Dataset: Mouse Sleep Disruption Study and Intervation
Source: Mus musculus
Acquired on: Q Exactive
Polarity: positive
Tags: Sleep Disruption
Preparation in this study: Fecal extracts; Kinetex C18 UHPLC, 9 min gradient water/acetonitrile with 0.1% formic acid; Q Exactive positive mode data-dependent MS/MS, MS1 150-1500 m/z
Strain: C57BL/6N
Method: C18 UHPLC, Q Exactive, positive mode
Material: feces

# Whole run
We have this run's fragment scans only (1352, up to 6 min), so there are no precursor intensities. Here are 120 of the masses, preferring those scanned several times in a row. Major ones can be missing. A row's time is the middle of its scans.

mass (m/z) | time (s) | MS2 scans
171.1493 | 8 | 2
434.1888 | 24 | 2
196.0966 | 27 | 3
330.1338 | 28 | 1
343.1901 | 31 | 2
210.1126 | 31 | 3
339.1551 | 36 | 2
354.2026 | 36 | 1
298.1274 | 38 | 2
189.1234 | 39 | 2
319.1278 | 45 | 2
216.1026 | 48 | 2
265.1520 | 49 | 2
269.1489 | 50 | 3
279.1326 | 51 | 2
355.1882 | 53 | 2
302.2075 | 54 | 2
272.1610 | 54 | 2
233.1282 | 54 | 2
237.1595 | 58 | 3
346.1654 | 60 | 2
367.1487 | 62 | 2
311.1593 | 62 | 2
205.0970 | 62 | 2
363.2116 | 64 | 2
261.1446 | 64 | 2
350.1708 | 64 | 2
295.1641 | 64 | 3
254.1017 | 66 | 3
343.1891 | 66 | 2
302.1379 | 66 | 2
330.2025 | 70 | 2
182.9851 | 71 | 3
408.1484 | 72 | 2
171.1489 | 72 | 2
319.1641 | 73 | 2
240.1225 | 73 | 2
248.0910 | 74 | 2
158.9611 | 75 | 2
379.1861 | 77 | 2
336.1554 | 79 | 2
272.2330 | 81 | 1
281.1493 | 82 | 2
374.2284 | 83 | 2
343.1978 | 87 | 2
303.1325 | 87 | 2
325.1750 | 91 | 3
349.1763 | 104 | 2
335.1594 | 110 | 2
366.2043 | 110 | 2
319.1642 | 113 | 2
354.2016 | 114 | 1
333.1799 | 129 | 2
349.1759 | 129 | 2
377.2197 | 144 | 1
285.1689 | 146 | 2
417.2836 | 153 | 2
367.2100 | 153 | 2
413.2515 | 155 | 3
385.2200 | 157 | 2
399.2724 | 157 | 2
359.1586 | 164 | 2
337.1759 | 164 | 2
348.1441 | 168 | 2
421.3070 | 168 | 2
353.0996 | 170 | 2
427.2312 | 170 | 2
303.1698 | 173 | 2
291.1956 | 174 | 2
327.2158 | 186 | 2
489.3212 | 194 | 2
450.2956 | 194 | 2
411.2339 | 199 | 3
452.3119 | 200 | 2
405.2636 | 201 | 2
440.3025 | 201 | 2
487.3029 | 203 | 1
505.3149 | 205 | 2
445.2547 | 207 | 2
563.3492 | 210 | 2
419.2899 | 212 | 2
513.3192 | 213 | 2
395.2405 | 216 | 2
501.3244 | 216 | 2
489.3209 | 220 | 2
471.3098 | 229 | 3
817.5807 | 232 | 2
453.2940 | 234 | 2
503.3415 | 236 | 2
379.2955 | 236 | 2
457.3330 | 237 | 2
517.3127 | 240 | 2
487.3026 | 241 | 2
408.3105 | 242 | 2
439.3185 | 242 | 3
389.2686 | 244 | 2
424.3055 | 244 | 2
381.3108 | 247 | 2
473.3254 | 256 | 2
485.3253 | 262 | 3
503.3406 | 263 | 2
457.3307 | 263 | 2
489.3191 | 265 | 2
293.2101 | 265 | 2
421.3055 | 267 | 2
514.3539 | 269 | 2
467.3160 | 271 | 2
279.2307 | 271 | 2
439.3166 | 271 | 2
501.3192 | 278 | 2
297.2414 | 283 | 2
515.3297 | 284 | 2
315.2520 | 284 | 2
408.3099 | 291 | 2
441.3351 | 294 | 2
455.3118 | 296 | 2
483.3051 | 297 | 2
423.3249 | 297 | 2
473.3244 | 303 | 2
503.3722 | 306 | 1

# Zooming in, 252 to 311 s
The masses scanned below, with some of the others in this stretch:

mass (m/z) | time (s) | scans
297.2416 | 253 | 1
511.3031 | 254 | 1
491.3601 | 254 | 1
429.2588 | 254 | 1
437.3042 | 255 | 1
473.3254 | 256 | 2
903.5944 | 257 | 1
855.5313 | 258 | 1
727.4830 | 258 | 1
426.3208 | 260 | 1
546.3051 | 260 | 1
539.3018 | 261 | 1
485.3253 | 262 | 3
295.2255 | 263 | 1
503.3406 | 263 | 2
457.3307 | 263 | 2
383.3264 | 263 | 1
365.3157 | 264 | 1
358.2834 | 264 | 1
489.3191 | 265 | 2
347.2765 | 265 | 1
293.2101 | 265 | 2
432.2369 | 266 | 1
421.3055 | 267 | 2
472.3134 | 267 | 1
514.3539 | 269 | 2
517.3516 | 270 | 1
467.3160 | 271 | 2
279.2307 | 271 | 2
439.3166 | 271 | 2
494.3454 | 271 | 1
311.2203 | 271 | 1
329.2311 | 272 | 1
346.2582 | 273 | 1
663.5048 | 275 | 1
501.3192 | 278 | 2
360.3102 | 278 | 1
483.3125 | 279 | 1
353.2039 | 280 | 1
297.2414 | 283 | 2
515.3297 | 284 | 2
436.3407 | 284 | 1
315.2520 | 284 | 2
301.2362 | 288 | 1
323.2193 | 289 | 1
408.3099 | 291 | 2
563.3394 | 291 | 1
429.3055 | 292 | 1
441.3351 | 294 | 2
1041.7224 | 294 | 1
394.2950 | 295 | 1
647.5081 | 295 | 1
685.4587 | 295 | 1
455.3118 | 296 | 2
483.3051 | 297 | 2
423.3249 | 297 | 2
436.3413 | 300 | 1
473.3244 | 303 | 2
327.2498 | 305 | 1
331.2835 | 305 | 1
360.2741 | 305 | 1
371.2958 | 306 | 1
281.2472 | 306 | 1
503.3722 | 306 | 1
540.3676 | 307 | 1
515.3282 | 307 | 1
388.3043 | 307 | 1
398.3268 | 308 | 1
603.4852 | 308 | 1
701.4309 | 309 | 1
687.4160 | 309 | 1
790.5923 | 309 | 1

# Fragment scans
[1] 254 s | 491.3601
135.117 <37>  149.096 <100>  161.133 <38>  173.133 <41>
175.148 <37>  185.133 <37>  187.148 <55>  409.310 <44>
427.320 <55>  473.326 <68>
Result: Fragments with one fitting formula: 173.133 C13H17+, 161.133 C12H17+, 135.117 C10H15+.

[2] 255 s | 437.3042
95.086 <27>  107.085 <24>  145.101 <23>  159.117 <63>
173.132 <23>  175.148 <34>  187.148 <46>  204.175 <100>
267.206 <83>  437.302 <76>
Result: Fragments with one fitting formula: 173.132 C13H17+, 159.117 C12H15+, 145.101 C11H13+, 107.085 C8H11+, 95.086 C7H11+.

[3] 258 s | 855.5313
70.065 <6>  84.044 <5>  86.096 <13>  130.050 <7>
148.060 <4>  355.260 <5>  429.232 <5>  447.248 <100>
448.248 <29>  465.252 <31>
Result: Fragments with one fitting formula: 130.050 C5H8NO3+, 86.096 C5H12N+, 70.065 C4H8N+.

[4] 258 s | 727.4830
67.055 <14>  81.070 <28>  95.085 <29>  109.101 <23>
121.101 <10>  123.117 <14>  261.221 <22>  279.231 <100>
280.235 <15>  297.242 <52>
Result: Fragments with one fitting formula: 123.117 C9H15+, 121.101 C9H13+, 109.101 C8H13+, 95.085 C7H11+, 81.070 C6H9+, 67.055 C5H7+.

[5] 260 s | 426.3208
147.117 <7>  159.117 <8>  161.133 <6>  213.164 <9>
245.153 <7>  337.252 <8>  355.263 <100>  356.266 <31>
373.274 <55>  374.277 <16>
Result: C24H40O5, seen as [M+NH4]+. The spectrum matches cholic acid, CC(CCC(=O)O)C1CCC2C3C(O)CC4CC(O)CCC4(C)C3CC(O)C12C (MSI level 2).
Peak assignments:
147.117: C11H15+
159.117: C12H15+
161.133: C12H17+
213.164: C16H21+
337.252: C24H33O+
355.263: C24H35O2+
373.274: C24H37O3+ (2 H2O + NH3 lost)

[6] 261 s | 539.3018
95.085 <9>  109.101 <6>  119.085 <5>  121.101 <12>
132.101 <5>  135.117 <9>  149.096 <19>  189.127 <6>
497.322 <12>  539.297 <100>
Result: Fragments with one fitting formula: 135.117 C10H15+, 121.101 C9H13+, 119.085 C9H11+, 109.101 C8H13+, 95.085 C7H11+.

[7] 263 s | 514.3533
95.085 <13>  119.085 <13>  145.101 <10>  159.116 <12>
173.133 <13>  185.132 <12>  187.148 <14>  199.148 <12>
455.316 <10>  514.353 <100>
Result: Tentative composition C28H52NO5S+. This scan alone may not settle the call. (p = 0.68).
Peak assignments:
95.085: C7H11+
119.085: C9H11+
145.101: C11H13+
159.116: C12H15+
173.133: C13H17+
185.132: C14H17+
187.148: C14H19+
199.148: C15H19+
455.316: C26H47O4S+ (C2H5NO lost)
514.353: precursor

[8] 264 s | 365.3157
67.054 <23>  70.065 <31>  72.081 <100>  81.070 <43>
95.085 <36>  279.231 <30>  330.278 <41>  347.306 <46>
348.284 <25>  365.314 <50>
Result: Tentative composition C22H41N2O2+. (p = 0.83).
Peak assignments:
67.054: C5H7+
70.065: C4H8N+
72.081: C4H10N+
81.070: C6H9+
95.085: C7H11+
279.231: C18H31O2+ (C4H10N2 lost)
330.278: C22H36NO+ (H2O + NH3 lost)
347.306: C22H39N2O+ (H2O lost)
365.314: precursor

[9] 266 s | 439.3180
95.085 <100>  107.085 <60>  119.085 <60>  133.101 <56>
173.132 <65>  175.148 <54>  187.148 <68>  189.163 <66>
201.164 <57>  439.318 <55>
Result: Fragments with one fitting formula: 173.132 C13H17+, 133.101 C10H13+, 119.085 C9H11+, 107.085 C8H11+, 95.085 C7H11+. Tentative formulas, best first: C24H43N2O5+ 0.17.

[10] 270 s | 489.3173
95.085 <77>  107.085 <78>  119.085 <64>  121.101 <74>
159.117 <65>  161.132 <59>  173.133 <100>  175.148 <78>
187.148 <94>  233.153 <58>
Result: C29H45O6+; most likely C29H44O6 as [M+H]+. No structure assigned. (p = 0.80).
Peak assignments:
95.085: C7H11+
107.085: C8H11+
119.085: C9H11+
121.101: C9H13+
159.117: C12H15+
161.132: C12H17+
173.133: C13H17+
175.148: C13H19+
187.148: C14H19+
233.153: C15H21O2+
Candidates for C29H44O6 [M+H]+, with the chance of each:
CC1(C)CCC2(C(=O)O)CCC3=C(CCC4C3(C)CCC3C4(C)CC(O)C(O)C3(C)C(=O)O)C2C1: 0.16
none of these: 0.84

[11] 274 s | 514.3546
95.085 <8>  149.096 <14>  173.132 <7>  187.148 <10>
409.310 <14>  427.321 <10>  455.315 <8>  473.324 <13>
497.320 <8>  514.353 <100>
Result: Tentative composition C28H52NO5S+. This scan alone may not settle the call. (p = 0.77).
Peak assignments:
95.085: C7H11+
149.096: C10H13O+
173.132: C13H17+
187.148: C14H19+
514.353: precursor

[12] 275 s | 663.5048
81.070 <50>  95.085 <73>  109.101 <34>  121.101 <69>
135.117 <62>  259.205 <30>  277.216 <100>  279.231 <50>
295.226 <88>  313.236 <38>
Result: Fragments with one fitting formula: 135.117 C10H15+, 121.101 C9H13+, 109.101 C8H13+, 95.085 C7H11+, 81.070 C6H9+. Tentative formulas, best first: C36H71O10+ 0.46; C35H72N2O7P+ 0.08.

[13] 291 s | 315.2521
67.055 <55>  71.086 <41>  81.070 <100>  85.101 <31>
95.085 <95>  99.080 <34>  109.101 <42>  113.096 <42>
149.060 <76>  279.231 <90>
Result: Tentatively the lipid FA 18:1;O2 (C18H34O4, [M+H]+). (p = 0.51).
Peak assignments:
67.055: C5H7+
71.086: C5H11+
81.070: C6H9+
85.101: C6H13+
95.085: C7H11+
99.080: C6H11O+
109.101: C8H13+
113.096: C7H13O+
279.231: C18H31O2+ (2 H2O lost)

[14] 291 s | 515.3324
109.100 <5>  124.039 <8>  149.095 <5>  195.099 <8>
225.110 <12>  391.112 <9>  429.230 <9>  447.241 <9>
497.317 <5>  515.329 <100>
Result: Unassigned.

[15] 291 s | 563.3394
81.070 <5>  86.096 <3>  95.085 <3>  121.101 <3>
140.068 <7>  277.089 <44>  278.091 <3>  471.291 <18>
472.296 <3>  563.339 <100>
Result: C26H52NaO11+; most likely C26H52O11 as [M+Na]+. No structure assigned. This ion alone may not settle the call. (p = 0.82).
Peak assignments:
81.070: C6H9+
95.085: C7H11+
121.101: C9H13+
277.089: C9H18NaO8+
471.291: C23H44NaO8+ (C3H8O3 lost)
563.339: precursor

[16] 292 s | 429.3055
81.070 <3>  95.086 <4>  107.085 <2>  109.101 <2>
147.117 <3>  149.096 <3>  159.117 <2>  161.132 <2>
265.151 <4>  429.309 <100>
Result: Fragments with one fitting formula: 161.132 C12H17+, 159.117 C12H15+, 147.117 C11H15+, 109.101 C8H13+, 107.085 C8H11+, 95.086 C7H11+, 81.070 C6H9+. Tentative formulas, best first: C21H41N4O5+ 0.12.

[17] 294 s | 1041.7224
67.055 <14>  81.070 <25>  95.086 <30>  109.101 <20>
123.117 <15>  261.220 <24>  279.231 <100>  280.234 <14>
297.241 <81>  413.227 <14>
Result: Fragments with one fitting formula: 123.117 C9H15+, 109.101 C8H13+, 95.086 C7H11+, 81.070 C6H9+, 67.055 C5H7+.

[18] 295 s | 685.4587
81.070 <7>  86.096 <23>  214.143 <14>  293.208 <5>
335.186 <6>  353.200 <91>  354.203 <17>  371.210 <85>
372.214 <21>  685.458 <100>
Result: Fragments with one fitting formula: 86.096 C5H12N+, 81.070 C6H9+. Possible markers: 86.096 (leucine or isoleucine immonium).

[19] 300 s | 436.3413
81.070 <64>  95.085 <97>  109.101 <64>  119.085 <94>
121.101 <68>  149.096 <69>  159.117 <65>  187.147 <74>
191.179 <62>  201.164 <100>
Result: C26H46NO4+; most likely C26H42O4 as [M+NH4]+. No structure assigned. This scan alone may not settle the call. (p = 0.82).
Peak assignments:
81.070: C6H9+
95.085: C7H11+
109.101: C8H13+
119.085: C9H11+
121.101: C9H13+
149.096: C10H13O+
159.117: C12H15+
187.147: C14H19+
191.179: C14H23+
201.164: C15H21+
Candidates for C26H42O4 [M+NH4]+, with the chance of each:
Maxacalcitol, C=C1C(=CC=C2CCCC3(C)C2CCC3C(C)OCCC(C)(C)O)CC(O)CC1O: 0.29
none of these: 0.71

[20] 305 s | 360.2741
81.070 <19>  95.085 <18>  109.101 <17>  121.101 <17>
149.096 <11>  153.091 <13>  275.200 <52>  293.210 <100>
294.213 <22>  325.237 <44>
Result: C19H38NO5+; most likely C19H34O5 as [M+NH4]+. No structure assigned. (p = 0.96).
Peak assignments:
81.070: C6H9+
95.085: C7H11+
109.101: C8H13+
121.101: C9H13+
149.096: C10H13O+
153.091: C9H13O2+
275.200: C18H27O2+
293.210: C18H29O3+
325.237: C19H33O4+ (H2O + NH3 lost)

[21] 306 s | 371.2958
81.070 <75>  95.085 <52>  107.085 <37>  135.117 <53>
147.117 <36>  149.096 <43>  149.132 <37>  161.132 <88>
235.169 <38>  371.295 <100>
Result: The ion is C25H39O2+. (p = 1.00). Likely class: Steroids and steroid derivatives.
Peak assignments:
81.070: C6H9+
95.085: C7H11+
107.085: C8H11+
135.117: C10H15+
147.117: C11H15+
149.096: C10H13O+
149.132: C11H17+
161.132: C12H17+
235.169: C15H23O2+ (C10H16 lost)
371.295: precursor

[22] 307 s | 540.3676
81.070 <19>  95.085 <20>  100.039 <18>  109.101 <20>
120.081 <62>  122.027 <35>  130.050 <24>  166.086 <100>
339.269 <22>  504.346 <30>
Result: C33H50NO5+; most likely C33H49NO5 as [M+H]+. No structure assigned. (p = 0.92).
Peak assignments:
81.070: C6H9+
95.085: C7H11+
100.039: C4H6NO2+
109.101: C8H13+
130.050: C5H8NO3+
166.086: C9H12NO2+
339.269: C24H35O+
504.346: C33H46NO3+ (2 H2O lost)

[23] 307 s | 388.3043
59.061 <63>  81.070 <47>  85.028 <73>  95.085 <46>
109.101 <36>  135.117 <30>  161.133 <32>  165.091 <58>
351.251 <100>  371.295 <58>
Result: [M+H]+ of CAR 14:0;O, C21H41NO5 (rule-based lipid annotation).
Peak assignments:
81.070: C6H9+
85.028: C4H5O2+
95.085: C7H11+
109.101: C8H13+
135.117: C10H15+
161.133: C12H17+
165.091: C10H13O2+

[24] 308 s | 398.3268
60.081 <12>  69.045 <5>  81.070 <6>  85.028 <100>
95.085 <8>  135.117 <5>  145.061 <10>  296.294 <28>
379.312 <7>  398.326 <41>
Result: Fragments are those of a acylcarnitine. Mass fits CAR 16:1, C23H43NO4, as [M+H]+. Double-bond position and branching are not determined.
Peak assignments:
60.081: C3H10N+
81.070: C6H9+
85.028: C4H5O2+
95.085: C7H11+
135.117: C10H15+
296.294: C19H38NO+ (C4H6O3 lost)
398.326: precursor

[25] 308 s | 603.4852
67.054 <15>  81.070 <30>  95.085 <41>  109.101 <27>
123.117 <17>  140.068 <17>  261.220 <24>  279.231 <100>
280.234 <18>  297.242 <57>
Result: C34H67O8+; most likely C34H66O8 as [M+H]+. No structure assigned. (p = 0.90). Likely class: Fatty Acyls.
Peak assignments:
67.054: C5H7+
81.070: C6H9+
95.085: C7H11+
109.101: C8H13+
123.117: C9H15+
261.220: C18H29O+
279.231: C18H31O2+
297.242: C18H33O3+

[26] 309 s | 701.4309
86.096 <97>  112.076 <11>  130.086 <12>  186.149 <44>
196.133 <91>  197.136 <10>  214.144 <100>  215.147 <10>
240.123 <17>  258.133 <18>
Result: C34H61N4O11+; most likely C34H57N3O11 as [M+NH4]+. No structure assigned. (p = 0.95). Likely class: Peptidomimetics.
Peak assignments:
86.096: C5H12N+
112.076: C6H10NO+
186.149: C10H20NO2+
196.133: C11H18NO2+
214.144: C11H20NO3+
240.123: C12H18NO4+
258.133: C12H20NO5+
Candidates for C34H57N3O11 [M+NH4]+, with the chance of each:
CCC(C(=O)O)C1C(=O)OC(C(C)C)C(=O)N(C)C(C(C)C)C(=O)OC(C(C)C)C(=O)N(C)C(C(C)C)C(=O)OC(C(C)C)C(=O)N1C (in silico): 0.06
CC(C)C1OC(=O)C(C(C)C)N(C)C(=O)C(C(C)C)OC(=O)C(C(C)CC(=O)O)N(C)C(=O)C(C(C)C)OC(=O)C(C(C)C)N(C)C1=O (in silico): 0.04
CCC(C(=O)O)C1OC(=O)C(C(C)C)N(C)C(=O)C(C(C)C)OC(=O)C(C(C)C)N(C)C(=O)C(C(C)C)OC(=O)C(C(C)C)N(C)C1=O (in silico): 0.03
none of these: 0.87

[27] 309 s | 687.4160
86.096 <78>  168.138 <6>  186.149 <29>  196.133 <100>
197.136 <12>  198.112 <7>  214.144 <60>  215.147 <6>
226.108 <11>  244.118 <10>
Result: C33H59N4O11+; most likely C33H55N3O11 as [M+NH4]+. No structure assigned. (p = 0.94). Likely class: Peptidomimetics.
Peak assignments:
86.096: C5H12N+
168.138: C10H18NO+
186.149: C10H20NO2+
196.133: C11H18NO2+
198.112: C10H16NO3+
214.144: C11H20NO3+
226.108: C11H16NO4+
244.118: C11H18NO5+
Candidates for C33H55N3O11 [M+NH4]+, with the chance of each:
CC(C)C1OC(=O)C(C(C)C)N(C)C(=O)C(C(C)C)OC(=O)C(C(C)C(=O)O)N(C)C(=O)C(C(C)C)OC(=O)C(C(C)C)N(C)C1=O (in silico): 0.20
CC(C)C1OC(=O)C(C(C)C)N(C)C(=O)C(C(C)C)OC(=O)C(C(C)C)N(C)C(=O)C(C(C)C(=O)O)OC(=O)C(C(C)C)N(C)C1=O (in silico): 0.03
none of these: 0.77

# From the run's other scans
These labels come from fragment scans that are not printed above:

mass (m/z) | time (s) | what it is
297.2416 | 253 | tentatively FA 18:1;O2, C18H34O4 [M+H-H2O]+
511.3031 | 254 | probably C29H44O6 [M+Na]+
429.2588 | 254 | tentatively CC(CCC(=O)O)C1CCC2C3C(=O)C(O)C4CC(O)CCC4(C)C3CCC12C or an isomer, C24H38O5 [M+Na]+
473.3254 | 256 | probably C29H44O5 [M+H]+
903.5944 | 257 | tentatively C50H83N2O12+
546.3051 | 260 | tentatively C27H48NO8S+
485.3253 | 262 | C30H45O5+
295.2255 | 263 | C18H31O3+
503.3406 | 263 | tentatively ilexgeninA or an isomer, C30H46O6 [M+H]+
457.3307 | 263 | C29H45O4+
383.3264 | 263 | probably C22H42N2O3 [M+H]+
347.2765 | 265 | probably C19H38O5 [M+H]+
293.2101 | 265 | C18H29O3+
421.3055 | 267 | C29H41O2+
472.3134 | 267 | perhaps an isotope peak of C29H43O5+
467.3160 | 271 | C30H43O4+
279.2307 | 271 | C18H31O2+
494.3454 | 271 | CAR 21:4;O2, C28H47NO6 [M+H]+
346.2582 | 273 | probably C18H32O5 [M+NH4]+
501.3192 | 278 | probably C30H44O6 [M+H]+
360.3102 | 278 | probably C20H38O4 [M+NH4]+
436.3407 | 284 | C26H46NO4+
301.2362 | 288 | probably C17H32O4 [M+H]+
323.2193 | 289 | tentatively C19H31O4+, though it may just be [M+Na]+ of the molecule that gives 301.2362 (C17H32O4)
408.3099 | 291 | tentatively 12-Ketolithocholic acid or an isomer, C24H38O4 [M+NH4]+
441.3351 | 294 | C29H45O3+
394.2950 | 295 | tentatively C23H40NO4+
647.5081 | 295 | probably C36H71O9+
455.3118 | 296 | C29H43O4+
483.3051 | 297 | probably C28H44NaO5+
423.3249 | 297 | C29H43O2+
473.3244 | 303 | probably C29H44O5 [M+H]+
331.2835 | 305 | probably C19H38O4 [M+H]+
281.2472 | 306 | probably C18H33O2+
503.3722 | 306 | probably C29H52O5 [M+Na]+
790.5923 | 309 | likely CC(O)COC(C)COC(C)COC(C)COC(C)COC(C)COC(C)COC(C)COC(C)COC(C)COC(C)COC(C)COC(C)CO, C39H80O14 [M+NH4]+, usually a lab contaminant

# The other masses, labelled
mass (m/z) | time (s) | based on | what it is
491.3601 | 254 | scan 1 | unassigned
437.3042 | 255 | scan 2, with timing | probably [M+H-2H2O]+ of the molecule that gives 473.3254 (C29H44O5)
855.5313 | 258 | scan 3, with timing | probably [2M+K]+ of the molecule that gives 426.3208 (putatively cholic acid)
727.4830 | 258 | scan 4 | unassigned
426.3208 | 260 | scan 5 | putatively cholic acid, C24H40O5 [M+NH4]+
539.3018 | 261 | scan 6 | unassigned
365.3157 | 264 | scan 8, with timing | probably [M+H-H2O]+ of the molecule that gives 383.3264 (C22H42N2O3)
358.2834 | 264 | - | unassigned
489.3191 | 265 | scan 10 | probably C29H44O6 [M+H]+
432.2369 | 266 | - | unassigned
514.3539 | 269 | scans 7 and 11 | tentatively C28H52NO5S+
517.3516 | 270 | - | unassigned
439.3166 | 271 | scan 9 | unassigned
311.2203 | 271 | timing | probably [M+H-H2O]+ of the molecule that gives 346.2582 (C18H32O5)
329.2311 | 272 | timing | probably [M+H]+ of the molecule that gives 346.2582 (C18H32O5)
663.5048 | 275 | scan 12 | unassigned
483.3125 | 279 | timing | probably [M+H-H2O]+ of the molecule that gives 501.3192 (C30H44O6)
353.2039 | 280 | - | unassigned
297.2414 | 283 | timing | probably [M+H-H2O]+ of the molecule that gives 315.2520 (tentatively FA 18:1;O2)
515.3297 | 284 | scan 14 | unassigned
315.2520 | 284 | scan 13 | tentatively FA 18:1;O2, C18H34O4 [M+H]+
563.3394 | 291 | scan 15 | probably C26H52O11 [M+Na]+
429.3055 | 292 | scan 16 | unassigned
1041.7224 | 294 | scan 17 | unassigned
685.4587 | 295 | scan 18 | unassigned
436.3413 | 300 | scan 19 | probably C26H42O4 [M+NH4]+
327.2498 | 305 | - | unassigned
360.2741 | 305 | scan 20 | probably C19H34O5 [M+NH4]+
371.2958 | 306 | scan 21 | C25H39O2+
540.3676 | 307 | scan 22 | probably C33H49NO5 [M+H]+
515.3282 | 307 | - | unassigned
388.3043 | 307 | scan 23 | CAR 14:0;O, C21H41NO5 [M+H]+
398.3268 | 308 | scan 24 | CAR 16:1, C23H43NO4 [M+H]+
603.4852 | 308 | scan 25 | probably C34H66O8 [M+H]+
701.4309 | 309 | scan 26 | probably C34H57N3O11 [M+NH4]+
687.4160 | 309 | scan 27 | probably C33H55N3O11 [M+NH4]+

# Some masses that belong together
- At 256 s, 2 masses probably come from one molecule, C29H44O5: 473.3254 [M+H]+ and 437.3042 [M+H-2H2O]+.
- At 260 s, 2 masses probably come from one molecule, putatively cholic acid (C24H40O5): 426.3208 [M+NH4]+ and 855.5313 [2M+K]+.
- At 263 s, 2 masses probably come from one molecule, C22H42N2O3: 383.3264 [M+H]+ and 365.3157 [M+H-H2O]+.
- At 273 s, 3 masses probably come from one molecule, C18H32O5: 346.2582 [M+NH4]+, 329.2311 [M+H]+ and 311.2203 [M+H-H2O]+.
- At 278 s, 2 masses probably come from one molecule, C30H44O6: 501.3192 [M+H]+ and 483.3125 [M+H-H2O]+.
- At 284 s, 2 masses probably come from one molecule, tentatively FA 18:1;O2 (C18H34O4): 315.2520 [M+H]+ and 297.2414 [M+H-H2O]+.